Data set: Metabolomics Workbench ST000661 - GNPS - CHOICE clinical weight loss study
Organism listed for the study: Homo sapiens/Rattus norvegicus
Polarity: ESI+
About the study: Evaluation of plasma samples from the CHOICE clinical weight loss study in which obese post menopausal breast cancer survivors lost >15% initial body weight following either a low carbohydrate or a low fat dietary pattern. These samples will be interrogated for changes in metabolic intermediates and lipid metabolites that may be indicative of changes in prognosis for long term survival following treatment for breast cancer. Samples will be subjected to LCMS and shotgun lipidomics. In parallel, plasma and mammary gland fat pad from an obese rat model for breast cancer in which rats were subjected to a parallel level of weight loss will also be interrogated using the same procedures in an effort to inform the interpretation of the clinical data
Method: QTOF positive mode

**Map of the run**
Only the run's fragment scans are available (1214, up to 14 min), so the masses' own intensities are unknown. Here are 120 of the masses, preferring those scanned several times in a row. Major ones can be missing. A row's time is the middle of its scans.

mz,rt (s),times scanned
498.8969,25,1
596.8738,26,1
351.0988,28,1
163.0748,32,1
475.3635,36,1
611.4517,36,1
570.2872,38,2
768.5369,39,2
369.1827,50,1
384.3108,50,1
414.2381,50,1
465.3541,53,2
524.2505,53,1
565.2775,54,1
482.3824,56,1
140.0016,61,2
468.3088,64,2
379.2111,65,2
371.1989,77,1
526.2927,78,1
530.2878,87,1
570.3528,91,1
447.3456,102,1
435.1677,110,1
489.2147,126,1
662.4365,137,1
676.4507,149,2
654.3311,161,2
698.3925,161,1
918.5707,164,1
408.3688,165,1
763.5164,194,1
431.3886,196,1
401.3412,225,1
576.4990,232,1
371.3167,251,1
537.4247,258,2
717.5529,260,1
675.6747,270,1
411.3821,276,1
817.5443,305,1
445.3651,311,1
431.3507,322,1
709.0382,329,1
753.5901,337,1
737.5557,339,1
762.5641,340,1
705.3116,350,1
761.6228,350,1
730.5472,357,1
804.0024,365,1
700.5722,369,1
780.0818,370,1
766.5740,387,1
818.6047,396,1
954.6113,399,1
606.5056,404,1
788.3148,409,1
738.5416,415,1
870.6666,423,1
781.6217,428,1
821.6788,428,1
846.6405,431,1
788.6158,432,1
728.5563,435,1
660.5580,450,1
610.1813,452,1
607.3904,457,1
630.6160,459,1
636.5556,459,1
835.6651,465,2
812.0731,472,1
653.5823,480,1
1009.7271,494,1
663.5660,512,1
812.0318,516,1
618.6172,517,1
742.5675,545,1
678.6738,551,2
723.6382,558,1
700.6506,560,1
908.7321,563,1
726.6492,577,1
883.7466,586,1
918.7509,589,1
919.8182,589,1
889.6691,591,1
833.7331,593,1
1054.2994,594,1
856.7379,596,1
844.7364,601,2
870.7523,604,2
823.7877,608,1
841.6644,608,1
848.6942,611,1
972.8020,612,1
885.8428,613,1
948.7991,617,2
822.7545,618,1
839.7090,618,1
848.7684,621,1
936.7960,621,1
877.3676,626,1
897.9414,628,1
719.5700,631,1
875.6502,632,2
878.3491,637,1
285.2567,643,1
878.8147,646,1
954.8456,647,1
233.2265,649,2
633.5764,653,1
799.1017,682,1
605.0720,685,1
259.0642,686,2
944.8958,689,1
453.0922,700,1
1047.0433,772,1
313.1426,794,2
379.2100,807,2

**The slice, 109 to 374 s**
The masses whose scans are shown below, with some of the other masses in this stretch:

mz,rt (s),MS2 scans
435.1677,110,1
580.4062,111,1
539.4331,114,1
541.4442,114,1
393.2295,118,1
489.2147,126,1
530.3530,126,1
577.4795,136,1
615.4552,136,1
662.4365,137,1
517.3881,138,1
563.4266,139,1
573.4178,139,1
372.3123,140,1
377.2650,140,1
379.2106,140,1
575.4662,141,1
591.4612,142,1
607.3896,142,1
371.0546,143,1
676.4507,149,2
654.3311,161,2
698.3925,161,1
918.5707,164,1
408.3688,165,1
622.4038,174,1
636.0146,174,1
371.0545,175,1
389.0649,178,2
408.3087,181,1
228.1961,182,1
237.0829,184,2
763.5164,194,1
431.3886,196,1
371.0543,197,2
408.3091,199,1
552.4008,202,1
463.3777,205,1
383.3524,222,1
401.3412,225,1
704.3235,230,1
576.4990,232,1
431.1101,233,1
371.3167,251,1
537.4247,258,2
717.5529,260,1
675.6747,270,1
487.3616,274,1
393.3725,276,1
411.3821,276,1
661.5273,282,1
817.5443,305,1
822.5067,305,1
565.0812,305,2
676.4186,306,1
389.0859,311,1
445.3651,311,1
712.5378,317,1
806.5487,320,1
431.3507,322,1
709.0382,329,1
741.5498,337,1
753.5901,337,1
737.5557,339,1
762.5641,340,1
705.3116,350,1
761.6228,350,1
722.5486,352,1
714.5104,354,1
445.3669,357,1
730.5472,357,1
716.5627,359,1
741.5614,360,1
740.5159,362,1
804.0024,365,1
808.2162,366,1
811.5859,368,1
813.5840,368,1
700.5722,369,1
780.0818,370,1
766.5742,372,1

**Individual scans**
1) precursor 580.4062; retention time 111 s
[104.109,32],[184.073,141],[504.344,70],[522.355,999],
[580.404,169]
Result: No formula scored well. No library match.

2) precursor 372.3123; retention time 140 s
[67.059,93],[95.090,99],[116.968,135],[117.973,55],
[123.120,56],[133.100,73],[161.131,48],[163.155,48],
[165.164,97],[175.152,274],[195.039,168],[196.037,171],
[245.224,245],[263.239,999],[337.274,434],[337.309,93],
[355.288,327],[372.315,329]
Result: Ion formula probably C21H42NO4+. A better scan would help confirm this.

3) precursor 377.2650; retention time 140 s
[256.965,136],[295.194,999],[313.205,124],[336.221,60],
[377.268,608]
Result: Composition C21H38NaO4+; not identified further. This ion alone may not settle the call. Some main peaks are unassigned, so the spectrum may be mixed.

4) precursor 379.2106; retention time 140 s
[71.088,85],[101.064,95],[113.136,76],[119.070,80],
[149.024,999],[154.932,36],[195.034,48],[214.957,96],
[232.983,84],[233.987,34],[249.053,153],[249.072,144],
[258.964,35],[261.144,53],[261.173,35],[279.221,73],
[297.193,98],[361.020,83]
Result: Ion formula probably C21H31O6+. This ion alone may not settle the call. Estimated probability 0.74.
Peak formulas, by exact mass:
- 119.070 C5H11O3+
- 149.024 C8H5O3+

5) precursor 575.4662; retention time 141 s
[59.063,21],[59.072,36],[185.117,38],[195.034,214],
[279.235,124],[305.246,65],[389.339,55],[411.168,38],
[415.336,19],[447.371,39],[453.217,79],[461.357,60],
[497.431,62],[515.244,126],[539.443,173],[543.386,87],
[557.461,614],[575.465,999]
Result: Ion formula probably C36H63O5+. A better scan would help confirm this.

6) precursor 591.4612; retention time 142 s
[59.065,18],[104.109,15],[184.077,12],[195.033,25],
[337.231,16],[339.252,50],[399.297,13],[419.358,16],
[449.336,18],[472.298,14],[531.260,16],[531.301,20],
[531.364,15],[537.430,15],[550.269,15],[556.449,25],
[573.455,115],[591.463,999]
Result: Ion formula probably C36H63O6+.

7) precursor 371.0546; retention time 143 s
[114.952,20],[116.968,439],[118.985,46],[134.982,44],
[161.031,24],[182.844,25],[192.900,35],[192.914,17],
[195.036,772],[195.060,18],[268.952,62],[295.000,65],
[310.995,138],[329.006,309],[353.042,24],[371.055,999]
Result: Likely metal adduct ion. Estimated probability 0.78.

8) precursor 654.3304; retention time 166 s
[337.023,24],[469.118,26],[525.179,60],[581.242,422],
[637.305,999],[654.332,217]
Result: [M+NH4]+ of C33H50O8P2; best candidate, uncertain: CC(C)(C)c1ccc(OP2(=O)OCC3(CO2)COP(=O)(Oc2ccc(C(C)(C)C)cc2C(C)(C)C)OC3)c(C(C)(C)C)c1. Estimated probability 0.63.
Chance of each structure for C33H50O8P2 [M+NH4]+:
- CC(C)(C)c1ccc(OP2(=O)OCC3(CO2)COP(=O)(Oc2ccc(C(C)(C)C)cc2C(C)(C)C)OC3)c(C(C)(C)C)c1 (63%)
- other (37%)
Peak formulas, by exact mass:
- 525.179 C25H35O8P2+
- 581.242 C29H43O8P2+
- 637.305 C33H51O8P2+
- 654.332 C33H54NO8P2+ precursor

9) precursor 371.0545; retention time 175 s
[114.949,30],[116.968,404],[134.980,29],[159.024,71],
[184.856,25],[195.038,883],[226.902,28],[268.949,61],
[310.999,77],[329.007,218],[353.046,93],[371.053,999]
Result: Likely metal adduct ion. Estimated probability 0.78.

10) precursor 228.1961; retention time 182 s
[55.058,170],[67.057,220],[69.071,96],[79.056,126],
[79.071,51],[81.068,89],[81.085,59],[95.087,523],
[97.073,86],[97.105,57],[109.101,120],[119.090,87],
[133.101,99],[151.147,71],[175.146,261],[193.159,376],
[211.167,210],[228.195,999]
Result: Composition C13H26NO2+; not identified further. A better scan would help confirm this.

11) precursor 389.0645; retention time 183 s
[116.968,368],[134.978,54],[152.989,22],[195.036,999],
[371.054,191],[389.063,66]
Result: The ion at 195.036 would be the monomer if this is a proton-bound dimer. Mass differences fit H2O to 371.054. No formula scored well. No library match.

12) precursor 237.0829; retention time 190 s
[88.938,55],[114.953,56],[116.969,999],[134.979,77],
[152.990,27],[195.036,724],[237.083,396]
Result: Likely inorganic or metal-containing ion. Estimated probability 0.93.

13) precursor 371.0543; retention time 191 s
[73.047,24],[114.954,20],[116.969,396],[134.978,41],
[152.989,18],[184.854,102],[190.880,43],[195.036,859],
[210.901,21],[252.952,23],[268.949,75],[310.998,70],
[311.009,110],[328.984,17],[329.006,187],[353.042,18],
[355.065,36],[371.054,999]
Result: Likely metal adduct ion. Estimated probability 0.78.

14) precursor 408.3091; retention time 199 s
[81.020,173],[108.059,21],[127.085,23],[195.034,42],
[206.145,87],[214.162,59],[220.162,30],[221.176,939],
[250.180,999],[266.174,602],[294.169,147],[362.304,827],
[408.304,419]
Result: Ion formula probably C24H42NO4+. A better scan would help confirm this. Estimated probability 0.69.
Peak formulas, by exact mass:
- 221.176 C11H25O4+
- 250.180 C15H24NO2+
- 266.174 C15H24NO3+
- 294.169 C16H24NO4+
- 362.304 C23H40NO2+

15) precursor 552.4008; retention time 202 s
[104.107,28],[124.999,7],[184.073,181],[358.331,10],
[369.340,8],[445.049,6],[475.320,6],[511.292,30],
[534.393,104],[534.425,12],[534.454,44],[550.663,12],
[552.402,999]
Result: lysophosphatidylcholine; LPC 20:0; C28H58NO7P; [M+H]+. Branching and the place of the chain on the backbone are not determined.
Peak formulas, by exact mass:
- 104.107 C5H14NO+
- 184.073 C5H15NO4P+
- 358.331 C21H44NO3+
- 534.393 C28H57NO6P+
- 552.402 C28H59NO7P+ precursor

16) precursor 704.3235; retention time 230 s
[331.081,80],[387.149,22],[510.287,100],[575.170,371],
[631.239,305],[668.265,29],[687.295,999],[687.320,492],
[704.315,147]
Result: Tentative formulas, best first: C37H48F2NO10+ 0.17. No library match.

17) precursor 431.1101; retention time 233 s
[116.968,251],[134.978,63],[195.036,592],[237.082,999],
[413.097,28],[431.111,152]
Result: No formula scored well. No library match.

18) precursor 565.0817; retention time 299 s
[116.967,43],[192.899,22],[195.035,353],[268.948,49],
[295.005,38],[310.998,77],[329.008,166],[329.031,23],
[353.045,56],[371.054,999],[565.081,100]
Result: Tentative formulas, best first: C16H27N2O16P2+ 0.42; C27H22N2O8PS+ 0.10. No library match.

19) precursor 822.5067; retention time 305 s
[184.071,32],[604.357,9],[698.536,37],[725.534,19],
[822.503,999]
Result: Ion formula probably C46H74NNaO8P+. This ion alone may not settle the call.

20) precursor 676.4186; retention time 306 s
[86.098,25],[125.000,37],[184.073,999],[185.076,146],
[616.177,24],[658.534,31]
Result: Likely the lipid PC 26:3;O2 (C34H62NO10P, [M+H]+). Estimated probability 0.86.
Peak formulas, by exact mass:
- 184.073 C5H15NO4P+

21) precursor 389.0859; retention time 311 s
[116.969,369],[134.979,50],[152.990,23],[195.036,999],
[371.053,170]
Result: C18H15F2N4O2S+; most likely C18H14F2N4O2S as [M+H]+. No structure assigned. Estimated probability 0.74.
Chance of each structure for C18H14F2N4O2S [M+H]+:
- CCOc1ccc2nc(NC(=O)c3ccc4nc(C(F)F)[nH]c4c3)sc2c1 (43%)
- other (57%)
Peak formulas, by exact mass:
- 371.053 C18H11F2N3O2S+•

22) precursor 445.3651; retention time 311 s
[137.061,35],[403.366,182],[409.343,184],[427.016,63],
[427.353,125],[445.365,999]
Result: Tentative formulas, best first: C24H49N2O5+ 0.59. Top candidate: [M+H]+ of C24H48N2O5. Under C24H49N2O5+: assigned ions: 427.353 C24H47N2O4+, 409.343 C24H45N2O3+. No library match.

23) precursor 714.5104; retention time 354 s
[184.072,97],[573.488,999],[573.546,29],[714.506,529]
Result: Ion formula probably C39H73NO8P+. A better scan would help confirm this. Estimated probability 0.86.
Peak formulas, by exact mass:
- 573.488 C37H65O4+
- 714.506 C39H73NO8P+ precursor

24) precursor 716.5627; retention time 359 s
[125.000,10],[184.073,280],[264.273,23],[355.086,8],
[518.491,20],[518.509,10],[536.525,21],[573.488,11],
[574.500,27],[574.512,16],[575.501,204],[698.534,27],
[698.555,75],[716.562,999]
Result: C40H79NO7P+; most likely C40H78NO7P as [M+H]+. No structure assigned. Estimated probability 0.82. Likely class: Glycerophospholipids.
Peak formulas, by exact mass:
- 184.073 C5H15NO4P+
- 518.491 C34H64NO2+
- 575.501 C37H67O4+
- 716.562 C40H79NO7P+ precursor

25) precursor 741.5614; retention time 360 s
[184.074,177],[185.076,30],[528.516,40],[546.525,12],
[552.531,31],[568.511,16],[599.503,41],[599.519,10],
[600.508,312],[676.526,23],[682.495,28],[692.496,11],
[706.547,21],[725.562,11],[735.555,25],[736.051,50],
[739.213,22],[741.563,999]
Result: Ion formula probably C42H79NO7P+. What was isolated is the M+1 isotope of that ion. Estimated probability 0.85.

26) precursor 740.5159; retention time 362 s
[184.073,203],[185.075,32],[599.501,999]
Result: Ion formula probably C39H76NNaO8P+. Estimated probability 0.53.
Peak formulas, by exact mass:
- 599.501 C37H68NaO4+

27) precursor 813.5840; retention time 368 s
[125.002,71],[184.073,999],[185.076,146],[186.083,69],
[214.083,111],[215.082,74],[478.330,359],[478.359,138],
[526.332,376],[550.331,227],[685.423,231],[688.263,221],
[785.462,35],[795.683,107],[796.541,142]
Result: Ion formula probably C45H83NO9P+.

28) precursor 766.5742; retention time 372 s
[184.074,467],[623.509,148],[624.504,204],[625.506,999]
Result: Ion formula probably C44H81NO7P+. A better scan would help confirm this.

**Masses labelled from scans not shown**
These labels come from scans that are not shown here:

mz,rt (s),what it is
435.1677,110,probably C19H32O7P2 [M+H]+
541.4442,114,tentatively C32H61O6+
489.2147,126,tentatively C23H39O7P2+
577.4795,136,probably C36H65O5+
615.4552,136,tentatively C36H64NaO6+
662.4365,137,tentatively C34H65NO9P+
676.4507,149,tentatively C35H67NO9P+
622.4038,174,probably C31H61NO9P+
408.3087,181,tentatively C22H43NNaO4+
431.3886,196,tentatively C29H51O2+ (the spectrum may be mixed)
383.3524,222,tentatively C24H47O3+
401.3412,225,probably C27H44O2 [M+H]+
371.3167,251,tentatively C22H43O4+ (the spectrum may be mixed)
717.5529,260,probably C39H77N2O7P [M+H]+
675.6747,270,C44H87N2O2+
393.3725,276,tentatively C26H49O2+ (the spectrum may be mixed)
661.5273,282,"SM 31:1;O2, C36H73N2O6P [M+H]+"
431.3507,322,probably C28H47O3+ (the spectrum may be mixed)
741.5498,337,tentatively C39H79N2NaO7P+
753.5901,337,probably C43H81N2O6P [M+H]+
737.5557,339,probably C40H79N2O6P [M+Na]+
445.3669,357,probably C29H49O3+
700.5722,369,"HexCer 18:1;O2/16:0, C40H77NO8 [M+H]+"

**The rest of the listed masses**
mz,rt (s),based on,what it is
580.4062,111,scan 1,no label
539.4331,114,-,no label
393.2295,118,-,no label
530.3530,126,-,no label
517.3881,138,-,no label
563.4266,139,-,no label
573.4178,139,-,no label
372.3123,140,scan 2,tentatively C21H42NO4+
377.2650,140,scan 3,probably C21H38NaO4+ (the spectrum may be mixed)
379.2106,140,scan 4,tentatively C21H31O6+
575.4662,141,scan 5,tentatively C36H63O5+
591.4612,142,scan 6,tentatively C36H63O6+
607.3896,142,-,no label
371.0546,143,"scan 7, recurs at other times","probably a metal adduct ion (perhaps background, or a peak's tail)"
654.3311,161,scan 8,"tentatively CC(C)(C)c1ccc(OP2(=O)OCC3(CO2)COP(=O)(Oc2ccc(C(C)(C)C)cc2C(C)(C)C)OC3)c(C(C)(C)C)c1, C33H50O8P2 [M+NH4]+, usually a lab contaminant"
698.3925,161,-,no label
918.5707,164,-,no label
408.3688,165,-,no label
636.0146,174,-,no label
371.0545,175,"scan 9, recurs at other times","probably a metal adduct ion (perhaps background, or a peak's tail)"
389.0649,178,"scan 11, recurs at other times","no label (perhaps background, or a peak's tail)"
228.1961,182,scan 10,probably C13H26NO2+
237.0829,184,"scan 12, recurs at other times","probably an inorganic or metal-containing ion (perhaps background, or a peak's tail)"
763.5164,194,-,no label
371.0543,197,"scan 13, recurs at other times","probably a metal adduct ion (perhaps background, or a peak's tail)"
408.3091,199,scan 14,tentatively C24H42NO4+
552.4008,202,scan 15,"LPC 20:0, C28H58NO7P [M+H]+"
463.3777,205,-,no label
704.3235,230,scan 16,no label
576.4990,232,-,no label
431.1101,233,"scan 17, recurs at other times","no label (perhaps background, or a peak's tail)"
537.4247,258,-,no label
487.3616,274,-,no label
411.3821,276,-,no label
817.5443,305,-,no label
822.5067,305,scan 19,tentatively C46H74NNaO8P+
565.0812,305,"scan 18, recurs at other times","no label (perhaps background, or a peak's tail)"
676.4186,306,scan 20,"likely PC 26:3;O2, C34H62NO10P [M+H]+"
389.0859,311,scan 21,probably C18H14F2N4O2S [M+H]+
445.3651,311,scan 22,no label
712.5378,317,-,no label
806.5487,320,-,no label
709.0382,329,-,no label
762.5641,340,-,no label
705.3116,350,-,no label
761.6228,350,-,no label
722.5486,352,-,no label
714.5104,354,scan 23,tentatively C39H73NO8P+
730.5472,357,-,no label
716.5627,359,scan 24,probably C40H78NO7P [M+H]+
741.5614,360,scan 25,perhaps an isotope peak of C42H79NO7P+
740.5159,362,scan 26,tentatively C39H76NNaO8P+
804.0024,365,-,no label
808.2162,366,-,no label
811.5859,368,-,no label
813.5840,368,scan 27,perhaps an isotope peak of C45H83NO9P+
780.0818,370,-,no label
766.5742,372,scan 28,tentatively C44H81NO7P+